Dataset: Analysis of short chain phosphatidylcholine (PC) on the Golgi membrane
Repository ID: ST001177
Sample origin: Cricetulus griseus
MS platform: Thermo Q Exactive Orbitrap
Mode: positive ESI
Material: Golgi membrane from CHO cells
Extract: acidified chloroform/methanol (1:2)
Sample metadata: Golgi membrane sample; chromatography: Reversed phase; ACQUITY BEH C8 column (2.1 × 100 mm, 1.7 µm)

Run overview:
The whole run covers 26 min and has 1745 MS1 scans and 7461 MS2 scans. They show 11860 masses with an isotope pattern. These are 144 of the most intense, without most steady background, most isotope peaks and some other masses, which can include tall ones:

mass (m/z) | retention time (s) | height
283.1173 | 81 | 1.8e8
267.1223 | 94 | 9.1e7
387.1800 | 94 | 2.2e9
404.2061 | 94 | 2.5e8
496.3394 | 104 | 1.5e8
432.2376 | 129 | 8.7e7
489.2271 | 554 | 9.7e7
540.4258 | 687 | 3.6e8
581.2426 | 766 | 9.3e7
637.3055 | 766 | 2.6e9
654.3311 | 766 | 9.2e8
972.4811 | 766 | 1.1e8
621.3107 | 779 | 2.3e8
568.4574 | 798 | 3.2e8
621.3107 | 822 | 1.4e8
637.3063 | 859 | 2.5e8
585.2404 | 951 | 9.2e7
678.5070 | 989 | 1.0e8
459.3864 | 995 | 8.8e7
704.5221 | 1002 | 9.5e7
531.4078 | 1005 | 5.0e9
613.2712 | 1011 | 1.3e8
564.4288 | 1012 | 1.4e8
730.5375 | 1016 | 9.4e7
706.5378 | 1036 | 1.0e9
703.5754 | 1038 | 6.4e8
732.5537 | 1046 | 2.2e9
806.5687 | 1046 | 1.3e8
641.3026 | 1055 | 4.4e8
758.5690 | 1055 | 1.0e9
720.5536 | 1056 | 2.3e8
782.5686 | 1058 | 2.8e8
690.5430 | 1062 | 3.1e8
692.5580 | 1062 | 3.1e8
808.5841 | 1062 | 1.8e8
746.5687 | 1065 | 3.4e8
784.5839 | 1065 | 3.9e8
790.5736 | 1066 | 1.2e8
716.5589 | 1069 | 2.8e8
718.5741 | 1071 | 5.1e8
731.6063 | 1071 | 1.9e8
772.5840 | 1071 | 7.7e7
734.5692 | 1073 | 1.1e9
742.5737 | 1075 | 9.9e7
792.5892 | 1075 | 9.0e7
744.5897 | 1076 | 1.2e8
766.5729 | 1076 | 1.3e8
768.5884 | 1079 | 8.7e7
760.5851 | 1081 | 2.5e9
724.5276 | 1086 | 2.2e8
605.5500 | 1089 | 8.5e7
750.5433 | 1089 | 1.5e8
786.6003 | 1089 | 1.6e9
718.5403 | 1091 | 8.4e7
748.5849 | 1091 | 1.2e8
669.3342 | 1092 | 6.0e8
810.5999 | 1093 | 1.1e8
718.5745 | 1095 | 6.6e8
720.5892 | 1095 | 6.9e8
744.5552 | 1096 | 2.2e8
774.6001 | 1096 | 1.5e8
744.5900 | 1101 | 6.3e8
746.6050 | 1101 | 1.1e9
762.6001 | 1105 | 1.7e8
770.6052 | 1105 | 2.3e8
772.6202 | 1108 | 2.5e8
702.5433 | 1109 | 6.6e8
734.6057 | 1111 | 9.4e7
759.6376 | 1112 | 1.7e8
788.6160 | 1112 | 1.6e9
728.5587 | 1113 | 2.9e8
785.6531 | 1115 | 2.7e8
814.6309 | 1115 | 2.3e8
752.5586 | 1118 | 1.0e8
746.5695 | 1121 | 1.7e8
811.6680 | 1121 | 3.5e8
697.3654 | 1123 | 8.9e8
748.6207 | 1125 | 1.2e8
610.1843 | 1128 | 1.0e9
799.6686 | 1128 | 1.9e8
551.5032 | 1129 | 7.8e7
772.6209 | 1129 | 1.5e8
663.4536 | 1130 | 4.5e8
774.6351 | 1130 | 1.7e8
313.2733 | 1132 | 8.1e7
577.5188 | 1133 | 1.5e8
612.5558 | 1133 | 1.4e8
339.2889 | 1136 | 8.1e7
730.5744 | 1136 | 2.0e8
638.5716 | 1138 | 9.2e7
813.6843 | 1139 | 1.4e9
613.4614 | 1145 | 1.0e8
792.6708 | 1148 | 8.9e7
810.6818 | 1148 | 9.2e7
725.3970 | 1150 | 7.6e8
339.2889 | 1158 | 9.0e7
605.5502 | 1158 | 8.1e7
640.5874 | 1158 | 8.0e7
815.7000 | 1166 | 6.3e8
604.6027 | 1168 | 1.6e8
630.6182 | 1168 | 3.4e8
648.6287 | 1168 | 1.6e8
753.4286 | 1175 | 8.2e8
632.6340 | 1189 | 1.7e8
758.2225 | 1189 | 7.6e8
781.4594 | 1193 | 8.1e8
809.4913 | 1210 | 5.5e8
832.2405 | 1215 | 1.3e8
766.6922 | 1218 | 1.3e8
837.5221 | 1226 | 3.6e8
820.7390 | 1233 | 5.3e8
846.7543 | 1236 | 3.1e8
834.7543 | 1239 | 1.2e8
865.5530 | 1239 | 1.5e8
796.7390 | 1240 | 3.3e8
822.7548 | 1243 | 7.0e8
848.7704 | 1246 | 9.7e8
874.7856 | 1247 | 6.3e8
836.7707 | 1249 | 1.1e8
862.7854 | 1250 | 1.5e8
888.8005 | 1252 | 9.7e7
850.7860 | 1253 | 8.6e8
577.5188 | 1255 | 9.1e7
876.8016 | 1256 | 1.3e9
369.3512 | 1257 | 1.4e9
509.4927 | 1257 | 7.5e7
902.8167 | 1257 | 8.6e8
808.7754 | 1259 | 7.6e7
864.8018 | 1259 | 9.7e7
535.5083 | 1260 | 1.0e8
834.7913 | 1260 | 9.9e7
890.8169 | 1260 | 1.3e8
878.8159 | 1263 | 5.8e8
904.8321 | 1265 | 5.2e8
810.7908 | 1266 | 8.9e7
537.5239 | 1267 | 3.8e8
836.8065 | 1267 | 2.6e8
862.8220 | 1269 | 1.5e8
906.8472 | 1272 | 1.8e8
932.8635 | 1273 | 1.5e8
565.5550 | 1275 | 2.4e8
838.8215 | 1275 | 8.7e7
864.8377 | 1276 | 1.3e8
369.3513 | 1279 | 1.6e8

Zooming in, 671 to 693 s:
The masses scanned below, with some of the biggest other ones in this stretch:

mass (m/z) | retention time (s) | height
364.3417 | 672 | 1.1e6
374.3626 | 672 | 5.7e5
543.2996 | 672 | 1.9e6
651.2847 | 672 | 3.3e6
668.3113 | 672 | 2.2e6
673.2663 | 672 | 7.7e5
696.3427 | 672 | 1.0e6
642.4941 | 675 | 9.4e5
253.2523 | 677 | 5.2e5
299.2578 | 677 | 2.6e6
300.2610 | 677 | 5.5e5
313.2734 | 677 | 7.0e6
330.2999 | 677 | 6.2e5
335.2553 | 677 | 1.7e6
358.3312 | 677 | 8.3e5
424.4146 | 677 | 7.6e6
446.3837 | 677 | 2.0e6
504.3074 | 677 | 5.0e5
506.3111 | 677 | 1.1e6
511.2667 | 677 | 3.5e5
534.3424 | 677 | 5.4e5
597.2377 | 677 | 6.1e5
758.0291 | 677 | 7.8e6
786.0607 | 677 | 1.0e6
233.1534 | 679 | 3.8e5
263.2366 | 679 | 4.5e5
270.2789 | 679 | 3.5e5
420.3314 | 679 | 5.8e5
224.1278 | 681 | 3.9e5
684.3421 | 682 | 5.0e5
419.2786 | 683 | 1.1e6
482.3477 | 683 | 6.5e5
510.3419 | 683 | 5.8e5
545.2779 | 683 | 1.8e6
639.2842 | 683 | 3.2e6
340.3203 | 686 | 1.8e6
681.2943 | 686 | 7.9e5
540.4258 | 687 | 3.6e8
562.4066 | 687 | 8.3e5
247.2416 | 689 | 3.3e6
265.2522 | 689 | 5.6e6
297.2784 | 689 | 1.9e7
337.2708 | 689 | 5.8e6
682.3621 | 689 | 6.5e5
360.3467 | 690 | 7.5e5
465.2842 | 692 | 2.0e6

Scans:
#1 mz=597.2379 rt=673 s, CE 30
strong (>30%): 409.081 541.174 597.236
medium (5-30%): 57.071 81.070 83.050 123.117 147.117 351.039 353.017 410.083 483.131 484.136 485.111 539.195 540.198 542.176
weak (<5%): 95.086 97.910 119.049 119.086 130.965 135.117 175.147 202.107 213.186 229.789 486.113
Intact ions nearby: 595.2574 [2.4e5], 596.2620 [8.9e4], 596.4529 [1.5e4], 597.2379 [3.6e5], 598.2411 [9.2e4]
Small ions: 147.117 C11H15+, 83.050 C5H7O+, 81.070 C6H9+. No confident formula. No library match.

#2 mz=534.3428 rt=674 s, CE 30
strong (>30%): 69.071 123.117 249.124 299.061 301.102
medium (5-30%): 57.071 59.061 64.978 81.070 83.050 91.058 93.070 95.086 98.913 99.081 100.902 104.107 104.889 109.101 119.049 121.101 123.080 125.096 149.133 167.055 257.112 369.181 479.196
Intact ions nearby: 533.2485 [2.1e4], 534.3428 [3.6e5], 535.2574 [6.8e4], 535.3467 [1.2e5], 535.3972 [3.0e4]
Small ions: 109.101 C8H13+, 95.086 C7H11+, 83.050 C5H7O+, 81.070 C6H9+, 69.071 C5H9+. No confident formula. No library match.

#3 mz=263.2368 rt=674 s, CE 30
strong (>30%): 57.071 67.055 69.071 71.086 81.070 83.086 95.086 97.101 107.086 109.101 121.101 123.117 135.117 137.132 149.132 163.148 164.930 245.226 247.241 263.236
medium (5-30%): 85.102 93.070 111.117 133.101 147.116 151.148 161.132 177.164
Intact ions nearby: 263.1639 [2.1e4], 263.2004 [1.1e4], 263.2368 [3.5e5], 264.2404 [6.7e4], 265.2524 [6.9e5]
Fragment formulas: 109.101 C8H13+, 95.086 C7H11+, 81.070 C6H9+, 69.071 C5H9+. Composition C18H31O+; not identified further. Confidence 1.00.

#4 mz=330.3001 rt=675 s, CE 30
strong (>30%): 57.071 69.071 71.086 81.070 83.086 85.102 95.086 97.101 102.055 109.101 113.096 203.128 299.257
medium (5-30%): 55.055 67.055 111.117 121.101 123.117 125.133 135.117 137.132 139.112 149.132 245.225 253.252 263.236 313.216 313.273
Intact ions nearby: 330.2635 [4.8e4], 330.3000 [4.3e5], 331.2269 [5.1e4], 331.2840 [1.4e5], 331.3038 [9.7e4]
Composition C19H40NO3+; not identified further. Confidence 1.00.

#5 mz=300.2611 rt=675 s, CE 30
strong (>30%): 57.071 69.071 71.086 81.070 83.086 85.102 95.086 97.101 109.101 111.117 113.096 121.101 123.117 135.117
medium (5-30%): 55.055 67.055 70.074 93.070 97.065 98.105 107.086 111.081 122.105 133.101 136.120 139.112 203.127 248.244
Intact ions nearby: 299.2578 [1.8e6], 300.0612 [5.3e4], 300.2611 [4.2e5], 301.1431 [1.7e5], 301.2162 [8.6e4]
Small ions: 97.101 C7H13+, 95.086 C7H11+, 83.086 C6H11+, 81.070 C6H9+, 69.071 C5H9+. No confident formula. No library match.

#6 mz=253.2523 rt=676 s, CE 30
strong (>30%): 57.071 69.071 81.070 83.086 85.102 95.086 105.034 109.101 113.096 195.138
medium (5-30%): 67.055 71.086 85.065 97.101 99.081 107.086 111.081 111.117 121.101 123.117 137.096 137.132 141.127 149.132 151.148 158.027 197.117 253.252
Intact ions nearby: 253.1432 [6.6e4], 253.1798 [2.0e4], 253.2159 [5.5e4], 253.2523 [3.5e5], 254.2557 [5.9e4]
Composition C17H33O+; not identified further. Confidence 1.00.

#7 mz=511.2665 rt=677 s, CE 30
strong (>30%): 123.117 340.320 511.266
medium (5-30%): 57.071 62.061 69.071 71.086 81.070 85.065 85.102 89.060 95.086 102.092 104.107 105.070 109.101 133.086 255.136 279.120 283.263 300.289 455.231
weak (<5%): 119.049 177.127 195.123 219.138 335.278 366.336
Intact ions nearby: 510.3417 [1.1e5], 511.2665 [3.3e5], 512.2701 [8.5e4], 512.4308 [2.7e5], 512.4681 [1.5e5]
Small ions: 133.086 C6H13O3+, 109.101 C8H13+, 102.092 C5H12NO+, 89.060 C4H9O2+, 69.071 C5H9+. Possible markers: 89.060 (polyethylene glycol unit). Formula candidates: C24H40N4O6P+ 0.29. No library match.

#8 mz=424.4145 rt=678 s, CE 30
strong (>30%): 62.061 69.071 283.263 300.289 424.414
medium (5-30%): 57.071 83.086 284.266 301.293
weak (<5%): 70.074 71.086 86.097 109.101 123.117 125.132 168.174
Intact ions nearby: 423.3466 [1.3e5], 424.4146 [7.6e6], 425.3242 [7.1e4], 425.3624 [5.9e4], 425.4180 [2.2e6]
Likely formula C27H53NO2 ([M+H]+, ion C27H54NO2+). Confidence 0.94.
Chance of each structure for C27H53NO2 [M+H]+: 0.19 CCCCCCCCCCCCCCCC(=O)OCCN1C(C)(C)CCCC1(C)C (in silico); 0.81 none of these

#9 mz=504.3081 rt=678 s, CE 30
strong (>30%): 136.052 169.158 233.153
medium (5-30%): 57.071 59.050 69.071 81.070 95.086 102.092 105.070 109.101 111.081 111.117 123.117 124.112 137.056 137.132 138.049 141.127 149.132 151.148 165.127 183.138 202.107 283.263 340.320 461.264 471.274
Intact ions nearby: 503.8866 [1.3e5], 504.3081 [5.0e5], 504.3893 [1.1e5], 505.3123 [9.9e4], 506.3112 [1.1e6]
Small ions: 124.112 C8H14N+, 111.117 C8H15+, 109.101 C8H13+, 102.092 C5H12NO+, 81.070 C6H9+. No confident formula. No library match.

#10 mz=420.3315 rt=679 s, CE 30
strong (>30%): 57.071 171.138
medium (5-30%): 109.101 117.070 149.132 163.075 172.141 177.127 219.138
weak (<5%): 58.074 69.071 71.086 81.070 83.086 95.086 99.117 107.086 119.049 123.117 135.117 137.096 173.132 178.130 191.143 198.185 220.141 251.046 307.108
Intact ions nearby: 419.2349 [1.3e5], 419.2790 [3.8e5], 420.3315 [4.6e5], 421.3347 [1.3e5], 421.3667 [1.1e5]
[M+NH4]+ of C22H42O6, probably Triethylene glycol bis(2-ethylhexanoate), CCCCC(CC)C(=O)OCCOCCOCCOC(=O)C(CC)CCCC. Confidence 0.80.
Chance of each structure for C22H42O6 [M+NH4]+: 0.80 Triethylene glycol bis(2-ethylhexanoate), CCCCC(CC)C(=O)OCCOCCOCCOC(=O)C(CC)CCCC; 0.20 none of these

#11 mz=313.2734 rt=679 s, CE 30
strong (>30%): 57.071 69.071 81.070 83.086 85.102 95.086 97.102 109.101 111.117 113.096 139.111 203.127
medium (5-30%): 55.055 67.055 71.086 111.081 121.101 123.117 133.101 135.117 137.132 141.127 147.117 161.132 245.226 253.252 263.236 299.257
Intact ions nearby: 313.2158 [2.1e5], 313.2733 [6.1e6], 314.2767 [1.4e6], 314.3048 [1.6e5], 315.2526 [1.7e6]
Losses from the precursor: C2H4O2 to 253.252. Likely formula C19H36O3 ([M+H]+, ion C19H37O3+). Confidence 0.89. Likely class: Fatty Acyls.
Chance of each structure for C19H36O3 [M+H]+: 0.34 Methyl 12-oxooctadecanoate, CCCCCCC(=O)CCCCCCCCCCC(=O)OC; 0.66 none of these

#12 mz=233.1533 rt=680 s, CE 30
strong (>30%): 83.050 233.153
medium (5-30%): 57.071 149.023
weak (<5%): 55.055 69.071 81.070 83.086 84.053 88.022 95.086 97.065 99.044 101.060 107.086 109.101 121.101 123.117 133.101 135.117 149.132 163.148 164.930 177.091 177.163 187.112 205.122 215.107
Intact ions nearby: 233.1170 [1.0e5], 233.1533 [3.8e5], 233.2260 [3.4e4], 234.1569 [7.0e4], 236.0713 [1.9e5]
Fragments: 187.112 C13H15O+, 149.132 C11H17+, 121.101 C9H13+, 109.101 C8H13+, 83.050 C5H7O+, 57.071 C4H9+. Composition C15H21O2+; not identified further. Confidence 0.98.
Chance of each structure for C15H20O2 [M+H]+: 0.05 (5-methyl-2-propan-2-ylphenyl) 3-methylbut-2-enoate, CC(C)=CC(=O)Oc1cc(C)ccc1C(C)C; 0.05 4-tricyclo[5.2.1.02,6]dec-8-enyl 3-methylbut-2-enoate, CC(C)=CC(=O)OC1CC2C3C=CC(C3)C2C1; 0.90 none of these

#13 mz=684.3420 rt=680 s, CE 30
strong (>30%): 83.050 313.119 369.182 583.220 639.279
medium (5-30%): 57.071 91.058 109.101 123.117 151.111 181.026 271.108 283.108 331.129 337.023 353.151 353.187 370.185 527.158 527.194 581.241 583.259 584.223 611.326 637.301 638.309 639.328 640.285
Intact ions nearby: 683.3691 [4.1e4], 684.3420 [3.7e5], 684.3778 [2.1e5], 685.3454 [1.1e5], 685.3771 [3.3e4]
Small ions: 109.101 C8H13+, 83.050 C5H7O+. No confident formula. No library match.

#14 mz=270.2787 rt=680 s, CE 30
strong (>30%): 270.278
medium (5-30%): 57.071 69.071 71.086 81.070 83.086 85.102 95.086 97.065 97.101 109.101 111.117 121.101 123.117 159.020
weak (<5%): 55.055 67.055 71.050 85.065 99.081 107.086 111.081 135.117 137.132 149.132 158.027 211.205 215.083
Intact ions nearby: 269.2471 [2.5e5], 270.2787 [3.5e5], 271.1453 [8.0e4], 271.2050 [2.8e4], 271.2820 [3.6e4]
Likely formula C17H32O ([M+NH4]+, ion C17H36NO+). Confidence 0.87.

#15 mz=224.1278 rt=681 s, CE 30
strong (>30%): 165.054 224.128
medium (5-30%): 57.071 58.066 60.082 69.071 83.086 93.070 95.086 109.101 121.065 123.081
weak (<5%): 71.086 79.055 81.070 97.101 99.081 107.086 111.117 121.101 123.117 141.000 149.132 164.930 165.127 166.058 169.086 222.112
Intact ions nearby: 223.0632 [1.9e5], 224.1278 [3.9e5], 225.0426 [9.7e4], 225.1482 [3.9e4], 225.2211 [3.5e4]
Losses from the precursor: C3H9N to 165.054, C5H7NO3 to 95.086. Tentative composition C12H18NO3+. The call may need more than this one scan. Confidence 0.84.

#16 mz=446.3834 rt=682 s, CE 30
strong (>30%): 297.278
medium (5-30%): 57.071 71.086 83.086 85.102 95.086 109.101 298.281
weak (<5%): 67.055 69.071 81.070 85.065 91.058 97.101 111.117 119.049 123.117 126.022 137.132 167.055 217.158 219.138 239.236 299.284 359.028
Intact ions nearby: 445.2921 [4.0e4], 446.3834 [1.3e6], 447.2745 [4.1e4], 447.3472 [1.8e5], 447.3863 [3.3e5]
Small ions: 109.101 C8H13+, 95.086 C7H11+, 85.102 C6H13+, 83.086 C6H11+, 71.086 C5H11+. No confident formula. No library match.

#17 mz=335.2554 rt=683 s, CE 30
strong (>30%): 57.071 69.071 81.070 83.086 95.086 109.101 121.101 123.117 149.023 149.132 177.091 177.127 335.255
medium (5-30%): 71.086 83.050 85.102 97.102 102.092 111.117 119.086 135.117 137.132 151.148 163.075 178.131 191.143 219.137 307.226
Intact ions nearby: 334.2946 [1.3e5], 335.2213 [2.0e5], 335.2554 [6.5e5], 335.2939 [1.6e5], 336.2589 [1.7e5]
Likely formula C19H36O3 ([M+Na]+, ion C19H36NaO3+). This ion alone may not settle the call. Confidence 0.86.

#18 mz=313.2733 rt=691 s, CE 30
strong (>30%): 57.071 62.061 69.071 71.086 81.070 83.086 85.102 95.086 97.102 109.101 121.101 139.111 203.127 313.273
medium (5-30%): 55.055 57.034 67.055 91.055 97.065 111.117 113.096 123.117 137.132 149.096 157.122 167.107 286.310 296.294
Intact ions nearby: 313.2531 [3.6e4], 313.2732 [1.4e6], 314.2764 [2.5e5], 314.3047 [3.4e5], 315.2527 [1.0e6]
Composition C19H37O3+; not identified further. Confidence 0.91.

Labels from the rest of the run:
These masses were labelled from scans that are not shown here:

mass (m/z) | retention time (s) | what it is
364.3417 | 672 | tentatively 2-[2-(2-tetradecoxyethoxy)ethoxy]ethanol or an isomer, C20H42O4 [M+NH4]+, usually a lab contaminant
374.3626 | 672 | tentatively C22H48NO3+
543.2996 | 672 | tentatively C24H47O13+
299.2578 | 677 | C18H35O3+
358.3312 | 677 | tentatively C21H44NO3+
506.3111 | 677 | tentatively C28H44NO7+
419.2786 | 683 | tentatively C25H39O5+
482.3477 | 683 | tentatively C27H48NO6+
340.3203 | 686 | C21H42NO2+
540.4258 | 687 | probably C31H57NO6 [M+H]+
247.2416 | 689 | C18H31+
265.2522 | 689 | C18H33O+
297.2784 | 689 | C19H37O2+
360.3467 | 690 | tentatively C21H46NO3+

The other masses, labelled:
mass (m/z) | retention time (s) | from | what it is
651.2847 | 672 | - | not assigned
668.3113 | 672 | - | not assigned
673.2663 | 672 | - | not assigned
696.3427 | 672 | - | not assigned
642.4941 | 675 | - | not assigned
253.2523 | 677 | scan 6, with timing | probably [M+H]+ of the molecule that gives 270.2789 (C17H32O)
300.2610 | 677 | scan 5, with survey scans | probably an isotope peak of 299.2578
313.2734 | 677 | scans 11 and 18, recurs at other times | probably C19H36O3 [M+H]+ (perhaps background, or a peak's tail)
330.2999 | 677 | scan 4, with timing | probably [M+NH4]+ of the molecule that gives 335.2553 (C19H36O3)
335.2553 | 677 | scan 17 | probably C19H36O3 [M+Na]+
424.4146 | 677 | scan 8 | probably C27H53NO2 [M+H]+
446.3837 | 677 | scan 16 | not assigned
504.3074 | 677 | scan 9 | not assigned
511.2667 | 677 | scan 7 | not assigned
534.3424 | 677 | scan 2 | not assigned
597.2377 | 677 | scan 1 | not assigned
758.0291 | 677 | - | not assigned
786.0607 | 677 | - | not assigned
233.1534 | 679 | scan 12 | C15H21O2+
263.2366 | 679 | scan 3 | C18H31O+
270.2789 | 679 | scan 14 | probably C17H32O [M+NH4]+
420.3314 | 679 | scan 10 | likely Triethylene glycol bis(2-ethylhexanoate), C22H42O6 [M+NH4]+, usually a lab contaminant
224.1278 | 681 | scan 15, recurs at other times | tentatively C12H18NO3+ (perhaps background, or a peak's tail)
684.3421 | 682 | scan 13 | not assigned
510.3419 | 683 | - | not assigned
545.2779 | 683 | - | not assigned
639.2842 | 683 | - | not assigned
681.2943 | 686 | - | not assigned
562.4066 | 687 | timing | probably [M+Na]+ of the molecule that gives 540.4258 (C31H57NO6)
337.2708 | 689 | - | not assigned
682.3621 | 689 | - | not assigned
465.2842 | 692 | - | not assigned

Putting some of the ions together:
- At 677 s, 2 masses probably come from one molecule, C19H36O3: 335.2553 [M+Na]+ and 330.2999 [M+NH4]+.
- At 679 s, 2 masses probably come from one molecule, C17H32O: 270.2789 [M+NH4]+ and 253.2523 [M+H]+.
- At 687 s, 2 masses probably come from one molecule, C31H57NO6: 540.4258 [M+H]+ and 562.4066 [M+Na]+.